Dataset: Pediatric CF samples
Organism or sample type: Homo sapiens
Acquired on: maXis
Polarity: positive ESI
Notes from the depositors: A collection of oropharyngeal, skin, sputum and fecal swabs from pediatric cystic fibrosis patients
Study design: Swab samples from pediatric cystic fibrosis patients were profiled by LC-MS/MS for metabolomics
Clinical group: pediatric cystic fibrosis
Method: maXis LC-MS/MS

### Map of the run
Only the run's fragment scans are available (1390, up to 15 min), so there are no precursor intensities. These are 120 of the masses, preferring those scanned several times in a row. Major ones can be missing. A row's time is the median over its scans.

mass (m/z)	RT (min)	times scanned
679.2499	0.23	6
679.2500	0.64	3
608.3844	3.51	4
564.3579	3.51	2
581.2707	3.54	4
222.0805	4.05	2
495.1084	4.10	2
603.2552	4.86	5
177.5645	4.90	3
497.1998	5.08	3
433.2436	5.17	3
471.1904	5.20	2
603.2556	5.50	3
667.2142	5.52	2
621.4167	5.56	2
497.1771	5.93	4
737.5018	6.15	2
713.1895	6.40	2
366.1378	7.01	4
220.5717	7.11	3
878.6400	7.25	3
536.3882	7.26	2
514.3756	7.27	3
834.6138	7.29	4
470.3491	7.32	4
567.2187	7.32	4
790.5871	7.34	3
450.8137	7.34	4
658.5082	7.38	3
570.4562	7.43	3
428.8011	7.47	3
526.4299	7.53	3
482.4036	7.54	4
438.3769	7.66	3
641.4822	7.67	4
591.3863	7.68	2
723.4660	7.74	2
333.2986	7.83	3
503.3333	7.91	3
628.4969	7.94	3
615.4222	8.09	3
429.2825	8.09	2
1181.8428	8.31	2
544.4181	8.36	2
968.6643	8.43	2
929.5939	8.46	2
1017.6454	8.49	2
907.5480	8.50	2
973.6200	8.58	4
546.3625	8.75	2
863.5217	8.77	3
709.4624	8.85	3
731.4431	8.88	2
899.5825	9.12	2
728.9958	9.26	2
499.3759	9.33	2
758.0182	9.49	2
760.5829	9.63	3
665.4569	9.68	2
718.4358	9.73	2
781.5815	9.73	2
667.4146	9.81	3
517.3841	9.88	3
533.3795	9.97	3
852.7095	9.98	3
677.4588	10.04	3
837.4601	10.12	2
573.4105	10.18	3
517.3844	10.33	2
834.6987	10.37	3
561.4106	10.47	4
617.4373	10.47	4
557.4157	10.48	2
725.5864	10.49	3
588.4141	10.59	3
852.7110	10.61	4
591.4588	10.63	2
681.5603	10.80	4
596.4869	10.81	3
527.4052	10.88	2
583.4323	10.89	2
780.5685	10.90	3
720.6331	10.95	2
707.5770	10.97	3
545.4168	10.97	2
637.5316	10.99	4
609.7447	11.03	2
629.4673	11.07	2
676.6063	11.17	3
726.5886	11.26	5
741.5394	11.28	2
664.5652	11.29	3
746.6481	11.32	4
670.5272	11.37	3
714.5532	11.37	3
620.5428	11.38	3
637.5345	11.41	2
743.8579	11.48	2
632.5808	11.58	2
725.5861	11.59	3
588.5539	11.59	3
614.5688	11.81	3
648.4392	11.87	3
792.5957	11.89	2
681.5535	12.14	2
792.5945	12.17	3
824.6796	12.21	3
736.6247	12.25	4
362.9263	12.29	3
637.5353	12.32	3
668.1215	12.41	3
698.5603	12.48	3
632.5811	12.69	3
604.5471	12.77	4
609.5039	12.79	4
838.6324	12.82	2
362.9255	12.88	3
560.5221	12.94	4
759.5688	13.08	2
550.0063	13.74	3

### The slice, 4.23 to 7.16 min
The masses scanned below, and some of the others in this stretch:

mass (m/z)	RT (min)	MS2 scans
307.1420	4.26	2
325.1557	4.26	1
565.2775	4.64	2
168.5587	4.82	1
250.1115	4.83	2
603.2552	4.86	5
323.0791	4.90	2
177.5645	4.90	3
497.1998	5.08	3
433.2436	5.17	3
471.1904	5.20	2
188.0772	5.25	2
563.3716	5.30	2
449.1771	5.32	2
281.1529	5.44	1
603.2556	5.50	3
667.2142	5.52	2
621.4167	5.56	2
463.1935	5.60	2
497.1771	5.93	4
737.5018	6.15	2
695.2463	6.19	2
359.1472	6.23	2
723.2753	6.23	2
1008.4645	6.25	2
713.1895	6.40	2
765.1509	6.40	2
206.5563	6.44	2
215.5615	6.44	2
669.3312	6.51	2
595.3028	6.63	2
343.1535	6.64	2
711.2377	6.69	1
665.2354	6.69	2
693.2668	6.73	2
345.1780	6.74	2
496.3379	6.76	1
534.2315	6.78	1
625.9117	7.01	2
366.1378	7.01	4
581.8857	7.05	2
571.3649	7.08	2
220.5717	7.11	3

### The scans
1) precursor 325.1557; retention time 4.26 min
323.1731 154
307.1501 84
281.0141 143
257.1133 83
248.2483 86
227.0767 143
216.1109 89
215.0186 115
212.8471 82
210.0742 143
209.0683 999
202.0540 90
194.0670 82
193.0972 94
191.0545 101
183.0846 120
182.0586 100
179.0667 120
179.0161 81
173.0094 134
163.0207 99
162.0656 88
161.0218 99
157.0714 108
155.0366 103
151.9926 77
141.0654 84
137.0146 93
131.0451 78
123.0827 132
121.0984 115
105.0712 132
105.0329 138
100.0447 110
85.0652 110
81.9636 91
Small ions: 141.0654 C6H9N2O2+, 85.0652 C5H9O+.

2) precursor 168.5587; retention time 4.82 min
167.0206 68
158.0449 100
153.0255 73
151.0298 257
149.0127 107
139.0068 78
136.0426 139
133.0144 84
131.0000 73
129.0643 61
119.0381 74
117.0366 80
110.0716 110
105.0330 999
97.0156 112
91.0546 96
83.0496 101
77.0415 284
No confident match or formula.

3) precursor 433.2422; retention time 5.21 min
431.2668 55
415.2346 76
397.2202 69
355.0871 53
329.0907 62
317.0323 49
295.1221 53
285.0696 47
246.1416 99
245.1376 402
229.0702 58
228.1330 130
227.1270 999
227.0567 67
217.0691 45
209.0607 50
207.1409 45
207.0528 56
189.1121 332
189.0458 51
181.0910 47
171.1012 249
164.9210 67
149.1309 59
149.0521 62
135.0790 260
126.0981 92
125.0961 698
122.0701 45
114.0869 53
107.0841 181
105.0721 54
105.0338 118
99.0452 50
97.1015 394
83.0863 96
Ion formula probably C21H37O9+.
Peaks: m/z 397.2202 C21H33O7+ (loss of 2 H2O); m/z 245.1376 C12H21O5+ (loss of C9H16O4); m/z 229.0702 C10H13O6+; m/z 227.1270 C12H19O4+; m/z 217.0691 C9H13O6+; m/z 189.1121 C9H17O4+; m/z 171.1012 C9H15O3+; m/z 125.0961 C8H13O+; m/z 105.0338 C7H5O+; m/z 97.1015 C7H13+

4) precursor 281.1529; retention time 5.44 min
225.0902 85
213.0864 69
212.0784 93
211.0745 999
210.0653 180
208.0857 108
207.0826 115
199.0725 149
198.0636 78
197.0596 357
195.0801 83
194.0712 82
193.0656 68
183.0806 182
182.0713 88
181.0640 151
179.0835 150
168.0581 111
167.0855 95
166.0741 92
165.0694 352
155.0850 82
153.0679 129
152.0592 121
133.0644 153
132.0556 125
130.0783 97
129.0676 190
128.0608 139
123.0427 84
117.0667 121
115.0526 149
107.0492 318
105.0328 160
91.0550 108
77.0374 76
The ion is C19H21O2+. (p = 0.99).
Candidates for C19H20O2 [M+H]+, with the chance of each: 0.31 4-O-Methylhonokiol, C=CCc1ccc(O)c(-c2ccc(OC)c(CC=C)c2)c1; 0.04 2-(4-methoxy-3-prop-2-enylphenyl)-6-prop-2-enylphenol, C=CCc1cc(-c2cccc(CC=C)c2O)ccc1OC; 0.03 [1,1'-Biphenyl]-4-ol, 2'-methoxy-3,5'-di-2-propenyl-, C=CCc1ccc(OC)c(-c2ccc(O)c(CC=C)c2)c1; 0.62 none of these
Peaks: m/z 225.0902 C15H13O2+ (loss of C4H8); m/z 211.0745 C14H11O2+ (loss of C5H10); m/z 197.0596 C13H9O2+ (loss of C6H12); m/z 195.0801 C14H11O+ (loss of C5H10O); m/z 183.0806 C13H11O+ (loss of C6H10O); m/z 181.0640 C13H9O+ (loss of C6H12O); m/z 167.0855 C13H11+ (loss of C6H10O2); m/z 165.0694 C13H9+ (loss of C6H12O2); m/z 155.0850 C12H11+ (loss of C7H10O2); m/z 133.0644 C9H9O+ (loss of C10H12O); m/z 132.0556 C9H8O+•; m/z 128.0608 C10H8+•; m/z 123.0427 C7H7O2+ (loss of C12H14); m/z 107.0492 C7H7O+ (loss of C12H14O); m/z 105.0328 C7H5O+ (loss of C12H16O); m/z 77.0374 C6H5+

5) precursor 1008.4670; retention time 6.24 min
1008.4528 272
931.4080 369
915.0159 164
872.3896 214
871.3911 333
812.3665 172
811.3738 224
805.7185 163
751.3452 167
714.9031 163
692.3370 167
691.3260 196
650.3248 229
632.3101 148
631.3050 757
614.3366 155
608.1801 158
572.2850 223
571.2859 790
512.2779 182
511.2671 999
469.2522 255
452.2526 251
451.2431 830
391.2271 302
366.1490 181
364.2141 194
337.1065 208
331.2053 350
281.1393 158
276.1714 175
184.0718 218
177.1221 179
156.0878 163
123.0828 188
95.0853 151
Ion formula probably C46H74NO23+. Another ion of the same compound would help confirm this. (p = 0.51).
Peaks: m/z 1008.4528 C46H74NO23+ (precursor); m/z 872.3896 C41H62NO19+ (loss of C5H12O4); m/z 871.3911 C42H63O19+ (loss of C4H11NO4); m/z 812.3665 C39H58NO17+ (loss of C7H16O6); m/z 811.3738 C40H59O17+ (loss of C6H15NO6); m/z 692.3370 C36H52O13+•; m/z 650.3248 C34H50O12+•; m/z 614.3366 C27H52NO14+; m/z 608.1801 C24H34NO17+; m/z 572.2850 C31H42NO9+; m/z 571.2859 C32H43O9+; m/z 512.2779 C33H38NO4+; m/z 511.2671 C30H39O7+; m/z 469.2522 C35H33O+; m/z 452.2526 C28H36O5+•; m/z 391.2271 C26H31O3+; m/z 366.1490 C25H20NO2+; m/z 337.1065 C20H17O5+; m/z 331.2053 C24H27O+; m/z 281.1393 C18H19NO2+•; m/z 276.1714 C17H24O3+•; m/z 95.0853 C7H11+

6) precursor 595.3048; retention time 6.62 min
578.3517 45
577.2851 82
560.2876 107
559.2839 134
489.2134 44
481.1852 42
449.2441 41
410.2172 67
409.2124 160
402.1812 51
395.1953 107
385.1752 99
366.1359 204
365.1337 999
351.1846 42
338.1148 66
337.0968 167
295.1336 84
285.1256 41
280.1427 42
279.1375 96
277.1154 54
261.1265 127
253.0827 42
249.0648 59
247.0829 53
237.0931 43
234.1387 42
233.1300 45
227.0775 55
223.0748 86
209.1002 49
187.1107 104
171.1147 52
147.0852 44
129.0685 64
Ion formula probably C38H43O6+. This scan alone may not settle the call. Some main peaks are unassigned, so the spectrum may be mixed.

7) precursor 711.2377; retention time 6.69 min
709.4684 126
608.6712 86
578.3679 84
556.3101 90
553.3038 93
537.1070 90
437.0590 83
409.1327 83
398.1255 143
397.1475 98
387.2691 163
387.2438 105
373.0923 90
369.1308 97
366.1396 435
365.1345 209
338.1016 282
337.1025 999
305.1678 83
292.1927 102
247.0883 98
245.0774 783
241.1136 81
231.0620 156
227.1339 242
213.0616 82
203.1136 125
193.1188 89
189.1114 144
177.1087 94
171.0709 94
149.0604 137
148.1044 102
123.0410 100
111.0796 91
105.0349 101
Ion formula probably C38H40NaO12+. This scan alone may not settle the call. (p = 0.76).
Peaks: m/z 409.1327 C16H25O12+; m/z 398.1255 C27H19NaO2+•; m/z 373.0923 C19H17O8+; m/z 366.1396 C29H18+•; m/z 365.1345 C20H22NaO5+; m/z 337.1025 C18H18NaO5+; m/z 245.0774 C12H14NaO4+; m/z 231.0620 C11H12NaO4+; m/z 193.1188 C10H18NaO2+; m/z 189.1114 C9H17O4+; m/z 123.0410 C5H8NaO2+; m/z 111.0796 C7H11O+

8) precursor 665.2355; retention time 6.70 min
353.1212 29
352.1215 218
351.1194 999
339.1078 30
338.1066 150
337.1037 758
Formula candidates: C25H42N2NaO17+, score 0.11.

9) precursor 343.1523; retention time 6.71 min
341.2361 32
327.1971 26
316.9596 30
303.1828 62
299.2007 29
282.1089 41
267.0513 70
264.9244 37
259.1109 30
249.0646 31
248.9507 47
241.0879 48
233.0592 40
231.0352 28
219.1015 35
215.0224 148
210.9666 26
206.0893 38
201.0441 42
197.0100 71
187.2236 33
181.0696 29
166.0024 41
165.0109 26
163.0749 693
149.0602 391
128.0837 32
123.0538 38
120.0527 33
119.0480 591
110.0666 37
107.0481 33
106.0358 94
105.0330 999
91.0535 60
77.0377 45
Likely Di(propylene glycol) dibenzoate, CC(COCC(C)OC(=O)c1ccccc1)OC(=O)c1ccccc1 or a close isomer (C20H22O5, [M+H]+). (p = 0.88).
Candidates for C20H22O5 [M+H]+, with the chance of each: 0.45 Di(propylene glycol) dibenzoate, CC(COCC(C)OC(=O)c1ccccc1)OC(=O)c1ccccc1; 0.10 2-(2-benzoyloxypropoxy)propyl benzoate, CC(COC(=O)c1ccccc1)OCC(C)OC(=O)c1ccccc1; 0.08 3-(3-benzoyloxypropoxy)propyl benzoate, O=C(OCCCOCCCOC(=O)c1ccccc1)c1ccccc1; 0.03 2-(1-benzoyloxypropan-2-yloxy)propyl benzoate, CC(COC(=O)c1ccccc1)OC(C)COC(=O)c1ccccc1; 0.34 none of these
Peaks: m/z 163.0749 C10H11O2+ (loss of C10H12O3); m/z 149.0602 C9H9O2+ (loss of C11H14O3); m/z 119.0480 C8H7O+; m/z 105.0330 C7H5O+; m/z 91.0535 C7H7+; m/z 77.0377 C6H5+

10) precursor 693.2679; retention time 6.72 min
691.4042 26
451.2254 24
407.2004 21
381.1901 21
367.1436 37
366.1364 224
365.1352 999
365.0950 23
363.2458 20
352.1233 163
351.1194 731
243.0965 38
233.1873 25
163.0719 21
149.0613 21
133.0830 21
Unassigned.

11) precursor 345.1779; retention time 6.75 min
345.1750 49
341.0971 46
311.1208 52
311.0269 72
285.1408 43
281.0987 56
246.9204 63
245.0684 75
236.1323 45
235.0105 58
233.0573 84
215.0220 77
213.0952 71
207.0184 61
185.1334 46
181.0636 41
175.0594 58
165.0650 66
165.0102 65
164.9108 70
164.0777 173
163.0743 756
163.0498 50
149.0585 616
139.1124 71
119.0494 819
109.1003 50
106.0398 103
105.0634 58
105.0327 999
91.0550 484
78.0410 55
Ion formula probably C15H31NaO5P+. Another ion of the same compound would help confirm this. (p = 0.54).
Peaks: m/z 345.1750 C15H31NaO5P+ (precursor); m/z 163.0743 C10H11O2+; m/z 163.0498 C4H13NaO3P+ (loss of C11H18O2); m/z 149.0585 C9H9O2+; m/z 119.0494 C8H7O+; m/z 109.1003 C8H13+; m/z 105.0327 C7H5O+; m/z 91.0550 C7H7+

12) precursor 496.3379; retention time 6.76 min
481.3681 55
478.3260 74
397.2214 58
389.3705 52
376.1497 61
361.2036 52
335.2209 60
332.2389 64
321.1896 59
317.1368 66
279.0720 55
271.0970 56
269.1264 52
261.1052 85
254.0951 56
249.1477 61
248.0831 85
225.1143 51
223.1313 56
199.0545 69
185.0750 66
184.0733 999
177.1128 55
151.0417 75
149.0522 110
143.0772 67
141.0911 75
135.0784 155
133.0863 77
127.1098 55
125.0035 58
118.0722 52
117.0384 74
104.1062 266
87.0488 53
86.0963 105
Lipid: LPC 16:0 (C24H50NO7P, [M+H]+).
Peaks: m/z 478.3260 C24H49NO6P+ (loss of H2O); m/z 249.1477 C15H21O3+; m/z 223.1313 C13H19O3+; m/z 184.0733 C5H15NO4P+; m/z 141.0911 C8H13O2+; m/z 104.1062 C5H14NO+; m/z 86.0963 C5H12N+

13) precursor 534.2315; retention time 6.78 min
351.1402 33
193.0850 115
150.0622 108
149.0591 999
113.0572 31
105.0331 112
Ion C27H36NO10+, likely [M+NH4]+ of C27H32O10; structure open. (p = 0.96). Class: Benzene and substituted derivatives.
Candidates for C27H32O10 [M+NH4]+, with the chance of each: 0.20 O=C(CCCC(=O)OCCOCCOC(=O)c1ccccc1)OCCOCCOC(=O)c1ccccc1 (in silico); 0.80 none of these
Peaks: m/z 193.0850 C11H13O3+; m/z 149.0591 C9H9O2+; m/z 105.0331 C7H5O+

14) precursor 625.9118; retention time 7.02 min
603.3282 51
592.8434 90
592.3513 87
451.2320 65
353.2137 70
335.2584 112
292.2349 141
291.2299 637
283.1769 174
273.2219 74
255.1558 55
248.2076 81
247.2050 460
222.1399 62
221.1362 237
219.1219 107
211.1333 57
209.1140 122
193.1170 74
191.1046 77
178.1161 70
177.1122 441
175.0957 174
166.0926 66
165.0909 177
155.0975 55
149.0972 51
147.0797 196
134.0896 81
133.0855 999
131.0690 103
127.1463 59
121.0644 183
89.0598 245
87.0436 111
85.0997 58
Small ions: 133.0855 C6H13O3+, 121.0644 C8H9O+, 89.0598 C4H9O2+, 87.0436 C4H7O2+.

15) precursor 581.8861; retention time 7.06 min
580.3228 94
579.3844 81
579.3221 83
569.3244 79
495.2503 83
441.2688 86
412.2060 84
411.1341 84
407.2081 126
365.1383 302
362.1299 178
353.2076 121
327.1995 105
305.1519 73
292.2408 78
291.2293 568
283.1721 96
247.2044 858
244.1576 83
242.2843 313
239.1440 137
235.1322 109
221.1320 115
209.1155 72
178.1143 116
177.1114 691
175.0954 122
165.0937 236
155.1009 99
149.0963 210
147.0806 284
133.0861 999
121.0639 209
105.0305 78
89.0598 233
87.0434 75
Small ions: 149.0963 C10H13O+, 133.0861 C6H13O3+, 89.0598 C4H9O2+, 87.0434 C4H7O2+.

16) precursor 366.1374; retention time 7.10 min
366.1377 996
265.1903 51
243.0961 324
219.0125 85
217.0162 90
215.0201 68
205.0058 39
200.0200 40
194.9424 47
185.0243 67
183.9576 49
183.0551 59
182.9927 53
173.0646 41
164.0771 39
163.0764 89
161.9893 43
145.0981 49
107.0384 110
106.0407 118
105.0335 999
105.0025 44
Ion formula probably C14H24NO10+. Possibly formed in the source. (p = 0.62).
Peaks: m/z 366.1377 C14H24NO10+ (precursor); m/z 219.0125 C7H7O8+ (loss of C7H17NO2); m/z 106.0407 C7H6O+•; m/z 105.0335 C7H5O+

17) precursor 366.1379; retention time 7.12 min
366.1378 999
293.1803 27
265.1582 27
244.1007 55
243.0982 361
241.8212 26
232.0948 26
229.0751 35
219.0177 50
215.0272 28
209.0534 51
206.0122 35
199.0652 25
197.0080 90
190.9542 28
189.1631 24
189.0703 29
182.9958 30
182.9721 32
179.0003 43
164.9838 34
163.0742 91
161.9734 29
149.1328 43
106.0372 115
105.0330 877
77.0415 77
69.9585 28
Ion formula probably C14H24NO10+. Possibly formed in the source. (p = 0.78).
Peaks: m/z 366.1378 C14H24NO10+ (precursor); m/z 197.0080 C8H5O6+; m/z 163.0742 C10H11O2+; m/z 149.1328 C11H17+; m/z 105.0330 C7H5O+

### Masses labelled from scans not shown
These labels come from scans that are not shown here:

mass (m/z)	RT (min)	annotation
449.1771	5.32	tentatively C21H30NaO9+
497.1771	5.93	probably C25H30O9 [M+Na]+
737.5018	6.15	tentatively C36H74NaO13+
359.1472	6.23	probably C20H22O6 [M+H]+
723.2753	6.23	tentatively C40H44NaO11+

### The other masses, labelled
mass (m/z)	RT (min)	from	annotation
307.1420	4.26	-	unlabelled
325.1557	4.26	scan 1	unlabelled
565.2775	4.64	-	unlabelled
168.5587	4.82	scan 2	unlabelled
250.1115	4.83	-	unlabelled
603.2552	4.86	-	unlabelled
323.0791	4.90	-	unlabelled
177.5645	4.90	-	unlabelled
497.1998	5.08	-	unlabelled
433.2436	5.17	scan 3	tentatively C21H37O9+
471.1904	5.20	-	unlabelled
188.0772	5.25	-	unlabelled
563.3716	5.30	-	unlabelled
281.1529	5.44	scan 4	C19H21O2+
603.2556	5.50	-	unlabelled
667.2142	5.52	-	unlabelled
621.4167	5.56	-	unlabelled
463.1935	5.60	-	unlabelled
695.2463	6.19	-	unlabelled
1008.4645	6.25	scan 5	tentatively C46H74NO23+
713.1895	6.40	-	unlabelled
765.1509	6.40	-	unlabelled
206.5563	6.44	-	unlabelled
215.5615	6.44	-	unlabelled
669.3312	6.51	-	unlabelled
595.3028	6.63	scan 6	tentatively C38H43O6+ (the spectrum may be mixed)
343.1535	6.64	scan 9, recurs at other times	likely Di(propylene glycol) dibenzoate or an isomer, C20H22O5 [M+H]+, usually a lab contaminant (perhaps background, or a peak's tail)
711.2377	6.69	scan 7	tentatively C38H40NaO12+
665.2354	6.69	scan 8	unlabelled
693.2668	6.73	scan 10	unlabelled
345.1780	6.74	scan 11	tentatively C15H31NaO5P+
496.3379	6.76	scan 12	LPC 16:0, C24H50NO7P [M+H]+
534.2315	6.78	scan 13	probably C27H32O10 [M+NH4]+
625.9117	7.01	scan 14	unlabelled
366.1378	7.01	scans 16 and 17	tentatively C14H24NO10+
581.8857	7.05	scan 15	unlabelled
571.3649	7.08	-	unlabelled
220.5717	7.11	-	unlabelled